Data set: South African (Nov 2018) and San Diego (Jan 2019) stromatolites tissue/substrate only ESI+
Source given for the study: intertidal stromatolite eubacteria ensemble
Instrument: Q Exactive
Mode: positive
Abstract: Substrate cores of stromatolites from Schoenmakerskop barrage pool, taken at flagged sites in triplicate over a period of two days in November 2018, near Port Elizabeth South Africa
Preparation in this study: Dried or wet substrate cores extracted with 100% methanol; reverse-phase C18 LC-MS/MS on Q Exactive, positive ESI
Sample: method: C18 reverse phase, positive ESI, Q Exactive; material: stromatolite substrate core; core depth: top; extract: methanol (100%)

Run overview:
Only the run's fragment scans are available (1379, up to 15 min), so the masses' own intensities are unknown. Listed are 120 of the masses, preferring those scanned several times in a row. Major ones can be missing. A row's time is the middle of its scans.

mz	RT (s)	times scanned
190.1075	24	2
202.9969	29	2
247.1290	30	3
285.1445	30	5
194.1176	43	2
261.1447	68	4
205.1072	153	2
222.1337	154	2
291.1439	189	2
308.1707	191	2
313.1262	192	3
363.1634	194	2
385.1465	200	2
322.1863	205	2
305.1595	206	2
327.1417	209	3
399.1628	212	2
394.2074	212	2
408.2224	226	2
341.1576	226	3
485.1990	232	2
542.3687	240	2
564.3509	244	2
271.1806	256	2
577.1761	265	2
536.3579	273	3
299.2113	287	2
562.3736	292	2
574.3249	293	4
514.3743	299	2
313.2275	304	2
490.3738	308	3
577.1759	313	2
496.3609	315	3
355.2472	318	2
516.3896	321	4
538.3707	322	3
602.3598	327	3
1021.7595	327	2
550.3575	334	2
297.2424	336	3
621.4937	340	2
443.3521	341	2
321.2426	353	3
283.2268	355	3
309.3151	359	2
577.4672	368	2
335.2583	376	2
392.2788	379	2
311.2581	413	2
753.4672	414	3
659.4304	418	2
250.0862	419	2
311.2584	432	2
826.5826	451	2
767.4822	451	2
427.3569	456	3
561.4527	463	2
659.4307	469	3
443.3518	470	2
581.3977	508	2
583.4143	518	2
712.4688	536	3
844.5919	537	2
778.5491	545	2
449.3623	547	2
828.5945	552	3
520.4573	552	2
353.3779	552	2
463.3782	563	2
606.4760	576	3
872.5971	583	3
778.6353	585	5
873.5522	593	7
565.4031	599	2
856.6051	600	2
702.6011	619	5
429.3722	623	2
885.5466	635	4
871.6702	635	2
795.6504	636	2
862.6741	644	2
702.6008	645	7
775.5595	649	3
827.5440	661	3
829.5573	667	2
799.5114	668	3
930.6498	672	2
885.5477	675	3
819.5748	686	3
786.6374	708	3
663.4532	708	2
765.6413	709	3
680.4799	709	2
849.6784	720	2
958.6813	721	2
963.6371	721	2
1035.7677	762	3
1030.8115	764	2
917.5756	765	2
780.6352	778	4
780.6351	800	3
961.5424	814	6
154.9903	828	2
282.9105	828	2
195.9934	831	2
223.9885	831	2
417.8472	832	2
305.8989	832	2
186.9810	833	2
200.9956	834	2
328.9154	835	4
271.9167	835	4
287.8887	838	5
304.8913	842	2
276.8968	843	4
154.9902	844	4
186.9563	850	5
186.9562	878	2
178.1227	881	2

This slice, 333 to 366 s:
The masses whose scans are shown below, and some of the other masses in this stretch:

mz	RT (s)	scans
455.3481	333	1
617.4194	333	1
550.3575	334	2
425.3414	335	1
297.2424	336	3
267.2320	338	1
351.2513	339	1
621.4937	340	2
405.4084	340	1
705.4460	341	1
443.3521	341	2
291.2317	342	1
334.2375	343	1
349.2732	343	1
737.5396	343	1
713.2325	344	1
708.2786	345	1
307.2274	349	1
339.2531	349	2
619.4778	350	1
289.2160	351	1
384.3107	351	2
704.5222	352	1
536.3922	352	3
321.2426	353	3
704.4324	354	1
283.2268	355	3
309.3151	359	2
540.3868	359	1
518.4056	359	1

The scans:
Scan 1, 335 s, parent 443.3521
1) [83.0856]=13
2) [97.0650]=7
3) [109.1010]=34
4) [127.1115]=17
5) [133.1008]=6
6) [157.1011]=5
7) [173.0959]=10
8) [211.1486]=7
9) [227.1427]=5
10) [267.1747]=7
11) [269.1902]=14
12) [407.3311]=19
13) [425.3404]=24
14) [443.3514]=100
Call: Ion formula C29H47O3+; adduct and structure open. Likely class: Steroids and steroid derivatives.
Peak formulas, by exact mass:
  83.0856 C6H11+
  97.0650 C6H9O+
  109.1010 C8H13+
  127.1115 C8H15O+
  133.1008 C10H13+
  157.1011 C12H13+
  173.0959 C12H13O+
  211.1486 C16H19+
  227.1427 C16H19O+
  269.1902 C19H25O+
  407.3311 C29H43O+ loss of 2 H2O
  425.3404 C29H45O2+ loss of H2O
  443.3514 precursor

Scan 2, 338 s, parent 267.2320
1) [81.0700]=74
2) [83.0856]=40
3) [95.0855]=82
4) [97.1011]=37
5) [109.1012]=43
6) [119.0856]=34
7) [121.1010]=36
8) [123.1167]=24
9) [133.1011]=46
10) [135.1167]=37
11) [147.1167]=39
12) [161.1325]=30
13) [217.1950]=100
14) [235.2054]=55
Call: Ion formula C17H31O2+; adduct and structure open.
Peak formulas, by exact mass:
  81.0700 C6H9+
  83.0856 C6H11+
  95.0855 C7H11+
  97.1011 C7H13+
  109.1012 C8H13+
  119.0856 C9H11+
  121.1010 C9H13+
  123.1167 C9H15+
  133.1011 C10H13+
  135.1167 C10H15+
  217.1950 C16H25+
  235.2054 C16H27O+ loss of CH4O

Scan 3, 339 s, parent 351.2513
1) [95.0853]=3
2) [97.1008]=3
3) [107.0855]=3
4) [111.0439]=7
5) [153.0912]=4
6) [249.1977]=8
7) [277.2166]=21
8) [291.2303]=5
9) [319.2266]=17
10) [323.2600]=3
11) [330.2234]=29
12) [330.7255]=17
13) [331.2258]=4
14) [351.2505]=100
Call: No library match. No formula scored well. Losses from the precursor: C2H4O2 to 291.2303. Low-mass fragments fit 107.0855 C8H11+, 97.1008 C7H13+, 95.0853 C7H11+.

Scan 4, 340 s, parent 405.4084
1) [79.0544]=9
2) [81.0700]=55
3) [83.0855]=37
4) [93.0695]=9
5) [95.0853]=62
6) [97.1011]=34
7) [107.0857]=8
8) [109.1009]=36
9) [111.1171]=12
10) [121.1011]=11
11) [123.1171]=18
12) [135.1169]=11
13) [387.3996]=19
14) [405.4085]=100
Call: Ion formula C28H53O+; adduct and structure open.
Peak formulas, by exact mass:
  79.0544 C6H7+
  81.0700 C6H9+
  83.0855 C6H11+
  93.0695 C7H9+
  95.0853 C7H11+
  97.1011 C7H13+
  107.0857 C8H11+
  109.1009 C8H13+
  111.1171 C8H15+
  121.1011 C9H13+
  123.1171 C9H15+
  135.1169 C10H15+
  387.3996 C28H51+ loss of H2O
  405.4085 precursor

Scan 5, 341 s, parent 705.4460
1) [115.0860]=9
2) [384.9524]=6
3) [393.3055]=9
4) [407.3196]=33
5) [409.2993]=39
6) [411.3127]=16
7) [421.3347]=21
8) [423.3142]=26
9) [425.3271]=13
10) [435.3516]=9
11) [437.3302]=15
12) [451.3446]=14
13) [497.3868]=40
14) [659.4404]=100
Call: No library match. No formula scored well. Losses from the precursor: CH2O2 to 659.4404. Low-mass fragments fit 115.0860 C5H11N2O+.

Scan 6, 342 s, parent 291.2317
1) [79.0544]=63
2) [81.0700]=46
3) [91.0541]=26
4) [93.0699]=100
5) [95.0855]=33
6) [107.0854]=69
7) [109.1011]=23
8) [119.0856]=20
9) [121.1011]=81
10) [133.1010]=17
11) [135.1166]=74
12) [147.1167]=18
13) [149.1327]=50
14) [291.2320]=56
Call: Ion formula C19H31O2+; adduct and structure open. Likely class: Fatty Acyls.
Peak formulas, by exact mass:
  79.0544 C6H7+
  81.0700 C6H9+
  91.0541 C7H7+
  93.0699 C7H9+
  95.0855 C7H11+
  107.0854 C8H11+
  109.1011 C8H13+
  119.0856 C9H11+
  121.1011 C9H13+
  133.1010 C10H13+
  135.1166 C10H15+
  147.1167 C11H15+
  149.1327 C11H17+
  291.2320 precursor

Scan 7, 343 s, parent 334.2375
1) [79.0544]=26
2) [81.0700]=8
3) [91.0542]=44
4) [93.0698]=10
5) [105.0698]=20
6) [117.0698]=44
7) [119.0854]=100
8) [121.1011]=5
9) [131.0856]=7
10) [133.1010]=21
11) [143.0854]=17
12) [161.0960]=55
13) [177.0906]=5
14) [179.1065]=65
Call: Ion formula C20H32NO3+; adduct and structure open.
Peak formulas, by exact mass:
  79.0544 C6H7+
  81.0700 C6H9+
  91.0542 C7H7+
  93.0698 C7H9+
  105.0698 C8H9+
  117.0698 C9H9+
  119.0854 C9H11+
  121.1011 C9H13+
  131.0856 C10H11+
  133.1010 C10H13+
  143.0854 C11H11+
  161.0960 C11H13O+
  177.0906 C11H13O2+
  179.1065 C11H15O2+

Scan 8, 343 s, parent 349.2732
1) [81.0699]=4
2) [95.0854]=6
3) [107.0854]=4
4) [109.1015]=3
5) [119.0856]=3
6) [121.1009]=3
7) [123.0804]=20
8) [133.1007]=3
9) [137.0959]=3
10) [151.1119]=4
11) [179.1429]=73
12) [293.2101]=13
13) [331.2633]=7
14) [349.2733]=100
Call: Ion formula C22H37O3+; adduct and structure open.
Peak formulas, by exact mass:
  81.0699 C6H9+
  95.0854 C7H11+
  107.0854 C8H11+
  109.1015 C8H13+
  119.0856 C9H11+
  123.0804 C8H11O+
  133.1007 C10H13+
  137.0959 C9H13O+
  151.1119 C10H15O+
  179.1429 C12H19O+
  293.2101 C18H29O3+ loss of C4H8
  331.2633 C22H35O2+ loss of H2O
  349.2733 precursor

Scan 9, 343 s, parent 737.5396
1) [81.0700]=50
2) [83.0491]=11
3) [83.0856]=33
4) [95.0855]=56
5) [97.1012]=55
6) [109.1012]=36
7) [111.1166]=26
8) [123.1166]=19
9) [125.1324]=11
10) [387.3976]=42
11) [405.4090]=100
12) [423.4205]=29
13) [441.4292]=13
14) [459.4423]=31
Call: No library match. Ranked ion formulas (unconfirmed): C39H77O12+, score 0.64. Top candidate: [M+H]+ of C39H76O12. If C39H77O12+: fragments: 459.4423 C28H59O4+, 441.4292 C28H57O3+, 423.4205 C28H55O2+, 405.4090 C28H53O+, 387.3976 C28H51+, 125.1324 C9H17+, 123.1166 C9H15+, 111.1166 C8H15+, 109.1012 C8H13+, 97.1012 C7H13+, 95.0855 C7H11+, 83.0856 C6H11+, 83.0491 C5H7O+, 81.0700 C6H9+.

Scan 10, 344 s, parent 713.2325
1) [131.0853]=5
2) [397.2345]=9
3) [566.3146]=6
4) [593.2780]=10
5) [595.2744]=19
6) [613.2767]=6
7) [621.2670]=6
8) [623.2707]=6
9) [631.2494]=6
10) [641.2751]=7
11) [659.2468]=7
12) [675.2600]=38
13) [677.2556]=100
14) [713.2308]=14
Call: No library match. No formula scored well. Losses from the precursor: HCl to 677.2556. Low-mass fragments fit 131.0853 C10H11+.

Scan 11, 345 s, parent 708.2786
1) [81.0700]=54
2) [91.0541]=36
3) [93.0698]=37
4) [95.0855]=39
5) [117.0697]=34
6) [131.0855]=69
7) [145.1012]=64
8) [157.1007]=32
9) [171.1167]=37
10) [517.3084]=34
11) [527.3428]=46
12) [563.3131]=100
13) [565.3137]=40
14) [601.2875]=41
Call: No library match. No formula scored well. Low-mass fragments fit 171.1167 C13H15+, 157.1007 C12H13+, 145.1012 C11H13+, 131.0855 C10H11+, 117.0697 C9H9+, 95.0855 C7H11+, 93.0698 C7H9+, 91.0541 C7H7+, 81.0700 C6H9+.

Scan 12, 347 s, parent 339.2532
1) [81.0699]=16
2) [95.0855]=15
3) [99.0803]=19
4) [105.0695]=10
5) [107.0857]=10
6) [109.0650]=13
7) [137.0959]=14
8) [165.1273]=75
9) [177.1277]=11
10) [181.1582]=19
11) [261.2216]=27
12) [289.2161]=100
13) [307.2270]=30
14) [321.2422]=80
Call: Ion formula C20H35O4+; adduct and structure open.
Peak formulas, by exact mass:
  81.0699 C6H9+
  95.0855 C7H11+
  99.0803 C6H11O+
  105.0695 C8H9+
  107.0857 C8H11+
  109.0650 C7H9O+
  137.0959 C9H13O+
  165.1273 C11H17O+
  177.1277 C12H17O+
  181.1582 C12H21O+
  261.2216 C18H29O+ loss of C2H6O3
  289.2161 C19H29O2+
  307.2270 C19H31O3+ loss of CH4O
  321.2422 C20H33O3+ loss of H2O

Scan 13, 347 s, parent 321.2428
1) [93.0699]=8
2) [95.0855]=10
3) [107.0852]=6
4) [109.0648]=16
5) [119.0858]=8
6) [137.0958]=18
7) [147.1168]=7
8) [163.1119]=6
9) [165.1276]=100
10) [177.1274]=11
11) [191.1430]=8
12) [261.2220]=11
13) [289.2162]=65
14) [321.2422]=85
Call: Ion formula C20H33O3+; adduct and structure open.
Peak formulas, by exact mass:
  93.0699 C7H9+
  95.0855 C7H11+
  107.0852 C8H11+
  109.0648 C7H9O+
  119.0858 C9H11+
  137.0958 C9H13O+
  147.1168 C11H15+
  163.1119 C11H15O+
  165.1276 C11H17O+
  177.1274 C12H17O+
  191.1430 C13H19O+
  261.2220 C18H29O+ loss of C2H4O2
  289.2162 C19H29O2+ loss of CH4O
  321.2422 precursor

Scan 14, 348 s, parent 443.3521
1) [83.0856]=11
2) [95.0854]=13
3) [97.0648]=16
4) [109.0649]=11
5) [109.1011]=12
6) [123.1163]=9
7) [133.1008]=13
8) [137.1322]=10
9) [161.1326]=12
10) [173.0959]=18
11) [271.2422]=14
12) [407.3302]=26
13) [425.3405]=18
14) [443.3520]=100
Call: Level 3: related to the [M+H-H2O]+ ion of cholestan-6-oxo-3,5-diol (LMST01010126), CC(C)CCCC(C)C1CCC2C3CC(=O)C4(O)CC(O)CCC4(C)C3CCC12C, with +C2H2O (+42.0106 Da). That gives C29H47O3+. The formula is firmer than the structure.
Peak formulas, by exact mass:
  83.0856 C6H11+
  95.0854 C7H11+
  97.0648 C6H9O+
  109.0649 C7H9O+
  109.1011 C8H13+
  123.1163 C9H15+
  133.1008 C10H13+
  161.1326 C12H17+
  173.0959 C12H13O+
  407.3302 C29H43O+ loss of 2 H2O
  425.3405 C29H45O2+ loss of H2O
  443.3520 precursor

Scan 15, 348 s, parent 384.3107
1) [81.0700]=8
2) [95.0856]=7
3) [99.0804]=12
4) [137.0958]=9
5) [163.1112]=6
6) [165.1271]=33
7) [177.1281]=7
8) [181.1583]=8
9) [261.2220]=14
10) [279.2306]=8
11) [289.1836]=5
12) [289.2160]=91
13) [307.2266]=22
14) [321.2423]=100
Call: Ion C22H42NO4+, likely [M+NH4]+ of C22H38O4; structure open.
Peak formulas, by exact mass:
  81.0700 C6H9+
  95.0856 C7H11+
  99.0804 C6H11O+
  137.0958 C9H13O+
  163.1112 C11H15O+
  165.1271 C11H17O+
  177.1281 C12H17O+
  181.1583 C12H21O+
  279.2306 C18H31O2+
  289.2160 C19H29O2+
  307.2266 C19H31O3+
  321.2423 C20H33O3+

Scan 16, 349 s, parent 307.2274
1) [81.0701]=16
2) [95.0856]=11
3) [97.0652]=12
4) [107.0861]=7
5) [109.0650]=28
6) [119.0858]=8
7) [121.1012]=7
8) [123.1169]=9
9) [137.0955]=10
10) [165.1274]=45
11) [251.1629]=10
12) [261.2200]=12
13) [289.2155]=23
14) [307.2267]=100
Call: Ion formula C19H31O3+; adduct and structure open.
Peak formulas, by exact mass:
  81.0701 C6H9+
  95.0856 C7H11+
  97.0652 C6H9O+
  107.0861 C8H11+
  109.0650 C7H9O+
  119.0858 C9H11+
  121.1012 C9H13+
  123.1169 C9H15+
  137.0955 C9H13O+
  165.1274 C11H17O+
  251.1629 C15H23O3+ loss of C4H8
  261.2200 C18H29O+ loss of CH2O2
  289.2155 C19H29O2+ loss of H2O
  307.2267 precursor

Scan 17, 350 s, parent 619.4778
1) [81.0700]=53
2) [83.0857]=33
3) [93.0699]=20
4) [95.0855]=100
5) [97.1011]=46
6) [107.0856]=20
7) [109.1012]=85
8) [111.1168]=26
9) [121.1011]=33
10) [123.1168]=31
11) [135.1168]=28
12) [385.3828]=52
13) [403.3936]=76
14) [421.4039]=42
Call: Ion C34H67O9+, likely [M+H]+ of C34H66O9; structure open.
Peak formulas, by exact mass:
  81.0700 C6H9+
  83.0857 C6H11+
  93.0699 C7H9+
  95.0855 C7H11+
  97.1011 C7H13+
  107.0856 C8H11+
  109.1012 C8H13+
  111.1168 C8H15+
  121.1011 C9H13+
  123.1168 C9H15+
  135.1168 C10H15+
  421.4039 C28H53O2+

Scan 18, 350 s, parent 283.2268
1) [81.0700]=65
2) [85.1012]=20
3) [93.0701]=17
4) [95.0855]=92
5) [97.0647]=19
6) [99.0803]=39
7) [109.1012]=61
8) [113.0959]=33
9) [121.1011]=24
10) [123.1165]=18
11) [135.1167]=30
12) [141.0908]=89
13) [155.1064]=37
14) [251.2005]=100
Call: Ion formula C17H31O3+; adduct and structure open.
Peak formulas, by exact mass:
  81.0700 C6H9+
  85.1012 C6H13+
  93.0701 C7H9+
  95.0855 C7H11+
  97.0647 C6H9O+
  99.0803 C6H11O+
  109.1012 C8H13+
  113.0959 C7H13O+
  121.1011 C9H13+
  123.1165 C9H15+
  135.1167 C10H15+
  141.0908 C8H13O2+
  155.1064 C9H15O2+
  251.2005 C16H27O2+ loss of CH4O

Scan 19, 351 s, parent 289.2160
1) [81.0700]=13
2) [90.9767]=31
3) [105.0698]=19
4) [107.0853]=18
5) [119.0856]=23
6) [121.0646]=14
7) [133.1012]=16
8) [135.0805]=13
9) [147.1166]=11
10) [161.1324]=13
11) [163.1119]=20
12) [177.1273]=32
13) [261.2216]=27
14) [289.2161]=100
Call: Ion formula C19H29O2+; adduct and structure open.
Peak formulas, by exact mass:
  81.0700 C6H9+
  105.0698 C8H9+
  107.0853 C8H11+
  119.0856 C9H11+
  121.0646 C8H9O+
  133.1012 C10H13+
  135.0805 C9H11O+
  147.1166 C11H15+
  161.1324 C12H17+
  163.1119 C11H15O+
  177.1273 C12H17O+
  261.2216 C18H29O+ loss of CO
  289.2161 precursor

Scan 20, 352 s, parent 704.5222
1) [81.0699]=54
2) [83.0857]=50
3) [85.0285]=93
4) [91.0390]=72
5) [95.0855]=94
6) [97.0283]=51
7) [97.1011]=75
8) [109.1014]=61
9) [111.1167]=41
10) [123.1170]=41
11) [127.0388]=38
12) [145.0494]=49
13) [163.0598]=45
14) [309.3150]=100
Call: Best ion formula, uncertain: C38H75NO8P+. Likely class: Glycerophospholipids.
Peak formulas, by exact mass:
  81.0699 C6H9+
  83.0857 C6H11+
  85.0285 C4H5O2+
  91.0390 C3H7O3+
  95.0855 C7H11+
  97.0283 C5H5O2+
  97.1011 C7H13+
  109.1014 C8H13+
  111.1167 C8H15+
  123.1170 C9H15+
  127.0388 C6H7O3+
  145.0494 C6H9O4+
  163.0598 C6H11O5+
  309.3150 C21H41O+

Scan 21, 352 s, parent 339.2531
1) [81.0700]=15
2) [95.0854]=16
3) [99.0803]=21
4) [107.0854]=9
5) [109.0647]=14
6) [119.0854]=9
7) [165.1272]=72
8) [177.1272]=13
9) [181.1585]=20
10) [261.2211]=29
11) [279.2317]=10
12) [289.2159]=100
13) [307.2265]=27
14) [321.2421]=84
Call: Ion C20H35O4+, likely [M+H]+ of C20H34O4; structure open.
Peak formulas, by exact mass:
  81.0700 C6H9+
  95.0854 C7H11+
  99.0803 C6H11O+
  107.0854 C8H11+
  109.0647 C7H9O+
  119.0854 C9H11+
  165.1272 C11H17O+
  177.1272 C12H17O+
  181.1585 C12H21O+
  261.2211 C18H29O+ loss of C2H6O3
  279.2317 C18H31O2+ loss of C2H4O2
  289.2159 C19H29O2+
  307.2265 C19H31O3+ loss of CH4O
  321.2421 C20H33O3+ loss of H2O

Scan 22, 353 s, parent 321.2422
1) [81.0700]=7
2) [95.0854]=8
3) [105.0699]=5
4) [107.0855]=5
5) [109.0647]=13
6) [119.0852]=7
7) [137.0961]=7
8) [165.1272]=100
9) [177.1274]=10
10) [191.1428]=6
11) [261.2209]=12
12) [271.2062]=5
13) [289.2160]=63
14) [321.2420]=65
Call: Comes out with scan 21, and the two masses fit one molecule, C20H34O4, as [M+H]+ there and [M+H-H2O]+ here. That would make the ion C20H33O3+.
Peak formulas, by exact mass:
  81.0700 C6H9+
  95.0854 C7H11+
  105.0699 C8H9+
  107.0855 C8H11+
  109.0647 C7H9O+
  119.0852 C9H11+
  137.0961 C9H13O+
  165.1272 C11H17O+
  177.1274 C12H17O+
  191.1428 C13H19O+
  261.2209 C18H29O+ loss of C2H4O2
  271.2062 C19H27O+
  289.2160 C19H29O2+ loss of CH4O
  321.2420 precursor

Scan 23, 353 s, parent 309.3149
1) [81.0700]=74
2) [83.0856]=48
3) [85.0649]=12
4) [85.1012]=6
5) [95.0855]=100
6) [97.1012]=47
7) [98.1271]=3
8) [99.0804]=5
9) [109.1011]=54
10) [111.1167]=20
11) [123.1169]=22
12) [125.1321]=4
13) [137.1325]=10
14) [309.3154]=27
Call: Ion formula C21H41O+; adduct and structure open.
Peak formulas, by exact mass:
  81.0700 C6H9+
  83.0856 C6H11+
  85.0649 C5H9O+
  85.1012 C6H13+
  95.0855 C7H11+
  97.1012 C7H13+
  99.0804 C6H11O+
  109.1011 C8H13+
  111.1167 C8H15+
  123.1169 C9H15+
  125.1321 C9H17+
  137.1325 C10H17+
  309.3154 precursor

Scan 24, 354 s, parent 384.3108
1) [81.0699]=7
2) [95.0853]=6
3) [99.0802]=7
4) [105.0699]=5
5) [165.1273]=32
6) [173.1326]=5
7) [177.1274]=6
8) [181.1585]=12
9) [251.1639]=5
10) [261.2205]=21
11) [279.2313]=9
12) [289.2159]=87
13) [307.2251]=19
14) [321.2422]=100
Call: Ion C22H42NO4+, likely [M+NH4]+ of C22H38O4; structure open.
Peak formulas, by exact mass:
  81.0699 C6H9+
  95.0853 C7H11+
  99.0802 C6H11O+
  105.0699 C8H9+
  165.1273 C11H17O+
  173.1326 C13H17+
  177.1274 C12H17O+
  181.1585 C12H21O+
  279.2313 C18H31O2+
  289.2159 C19H29O2+
  307.2251 C19H31O3+
  321.2422 C20H33O3+

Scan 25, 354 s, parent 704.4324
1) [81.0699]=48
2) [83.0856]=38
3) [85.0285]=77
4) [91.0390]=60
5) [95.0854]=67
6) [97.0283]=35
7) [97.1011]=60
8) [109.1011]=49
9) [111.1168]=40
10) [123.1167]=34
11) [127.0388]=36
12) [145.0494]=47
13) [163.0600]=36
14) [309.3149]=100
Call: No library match. Ranked ion formulas (unconfirmed): C46H58NO5+, score 0.11. Low-mass fragments fit 123.1167 C9H15+, 111.1168 C8H15+, 109.1011 C8H13+, 97.1011 C7H13+, 97.0283 C5H5O2+, 95.0854 C7H11+, 91.0390 C3H7O3+, 85.0285 C4H5O2+, 83.0856 C6H11+, 81.0699 C6H9+.

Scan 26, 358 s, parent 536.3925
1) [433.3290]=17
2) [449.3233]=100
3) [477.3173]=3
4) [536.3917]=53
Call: Best ion formula, uncertain: C29H55NNaO6+. A better scan would help confirm this.
Peak formulas, by exact mass:
  449.3233 C25H46NaO5+ loss of C4H9NO
  536.3917 precursor

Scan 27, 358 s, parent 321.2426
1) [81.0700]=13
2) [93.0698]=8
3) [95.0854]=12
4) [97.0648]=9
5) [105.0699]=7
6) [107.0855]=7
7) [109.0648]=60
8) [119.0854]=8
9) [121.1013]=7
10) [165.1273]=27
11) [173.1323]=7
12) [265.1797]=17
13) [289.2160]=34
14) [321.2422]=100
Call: Comes out with scan 21, and together they fit one molecule, C20H34O4, as [M+H]+ there and [M+H-H2O]+ here. That would make the ion C20H33O3+.
Peak formulas, by exact mass:
  81.0700 C6H9+
  93.0698 C7H9+
  95.0854 C7H11+
  97.0648 C6H9O+
  105.0699 C8H9+
  107.0855 C8H11+
  109.0648 C7H9O+
  119.0854 C9H11+
  121.1013 C9H13+
  165.1273 C11H17O+
  173.1323 C13H17+
  265.1797 C16H25O3+ loss of C4H8
  289.2160 C19H29O2+ loss of CH4O
  321.2422 precursor

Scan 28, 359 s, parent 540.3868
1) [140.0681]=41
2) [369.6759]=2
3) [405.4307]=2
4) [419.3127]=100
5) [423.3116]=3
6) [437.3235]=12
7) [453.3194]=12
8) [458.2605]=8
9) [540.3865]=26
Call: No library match. Ranked ion formulas (unconfirmed): C28H55NNaO7+, score 0.41.

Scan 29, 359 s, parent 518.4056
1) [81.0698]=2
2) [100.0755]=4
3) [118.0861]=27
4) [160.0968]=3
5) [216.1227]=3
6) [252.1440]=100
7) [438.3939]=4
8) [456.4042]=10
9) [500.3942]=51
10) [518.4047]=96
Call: C28H56NO7+ fits the precursor's mass; [M+H]+ of C28H55NO7. Structure not assigned.
Peak formulas, by exact mass:
  118.0861 C5H12NO2+
  252.1440 C10H22NO6+
  456.4042 C27H54NO4+ loss of CH2O3
  500.3942 C28H54NO6+ loss of H2O
  518.4047 precursor

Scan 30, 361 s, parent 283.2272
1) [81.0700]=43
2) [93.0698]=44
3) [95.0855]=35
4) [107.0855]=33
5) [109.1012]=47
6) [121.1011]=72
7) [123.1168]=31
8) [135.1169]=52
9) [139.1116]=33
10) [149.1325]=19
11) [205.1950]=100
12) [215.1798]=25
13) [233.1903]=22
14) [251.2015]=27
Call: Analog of FA 15:1 methyl ester; mass difference +27.9949, +CO. So [M+H]+ of C17H30O3. The link is tentative.
Peak formulas, by exact mass:
  81.0700 C6H9+
  93.0698 C7H9+
  95.0855 C7H11+
  107.0855 C8H11+
  109.1012 C8H13+
  121.1011 C9H13+
  123.1168 C9H15+
  135.1169 C10H15+
  139.1116 C9H15O+
  149.1325 C11H17+
  205.1950 C15H25+ loss of C2H6O3
  233.1903 C16H25O+
  251.2015 C16H27O2+ loss of CH4O

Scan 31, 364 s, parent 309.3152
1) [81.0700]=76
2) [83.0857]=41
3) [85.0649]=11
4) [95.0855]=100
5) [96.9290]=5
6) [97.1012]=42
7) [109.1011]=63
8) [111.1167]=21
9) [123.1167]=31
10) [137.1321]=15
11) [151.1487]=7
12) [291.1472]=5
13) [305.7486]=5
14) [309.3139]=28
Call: Ion formula C21H41O+; adduct and structure open.
Peak formulas, by exact mass:
  81.0700 C6H9+
  83.0857 C6H11+
  85.0649 C5H9O+
  95.0855 C7H11+
  97.1012 C7H13+
  109.1011 C8H13+
  111.1167 C8H15+
  123.1167 C9H15+
  137.1321 C10H17+
  151.1487 C11H19+
  309.3139 precursor

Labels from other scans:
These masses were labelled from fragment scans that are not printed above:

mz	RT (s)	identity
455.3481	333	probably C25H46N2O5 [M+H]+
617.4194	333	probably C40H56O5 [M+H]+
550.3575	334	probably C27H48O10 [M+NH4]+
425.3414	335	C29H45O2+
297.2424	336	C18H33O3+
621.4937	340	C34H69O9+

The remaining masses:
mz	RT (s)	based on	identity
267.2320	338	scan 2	C17H31O2+
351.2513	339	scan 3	unknown
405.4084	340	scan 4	C28H53O+
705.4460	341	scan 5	unknown
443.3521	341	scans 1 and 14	C29H47O3+
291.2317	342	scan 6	C19H31O2+
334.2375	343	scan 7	C20H32NO3+
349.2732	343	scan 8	C22H37O3+
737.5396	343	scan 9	unknown
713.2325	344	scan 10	unknown
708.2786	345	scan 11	unknown
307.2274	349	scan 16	C19H31O3+
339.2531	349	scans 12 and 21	probably C20H34O4 [M+H]+
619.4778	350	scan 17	probably C34H66O9 [M+H]+
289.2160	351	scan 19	C19H29O2+
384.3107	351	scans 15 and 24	probably C22H38O4 [M+NH4]+
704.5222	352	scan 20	tentatively C38H75NO8P+
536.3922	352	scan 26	tentatively C29H55NNaO6+
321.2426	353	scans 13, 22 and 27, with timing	probably [M+H-H2O]+ of the molecule that gives 339.2531 (C20H34O4)
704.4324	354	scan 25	unknown
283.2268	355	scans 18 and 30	probably C17H30O3 [M+H]+
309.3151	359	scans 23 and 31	C21H41O+
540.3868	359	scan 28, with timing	probably [M+Na]+ of the molecule that gives 518.4056 (C28H55NO7)
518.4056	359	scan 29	probably C28H55NO7 [M+H]+

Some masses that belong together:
- At 349 s, 2 masses probably come from one molecule, C20H34O4: 339.2531 [M+H]+ and 321.2426 [M+H-H2O]+.
- At 359 s, 2 masses probably come from one molecule, C28H55NO7: 518.4056 [M+H]+ and 540.3868 [M+Na]+.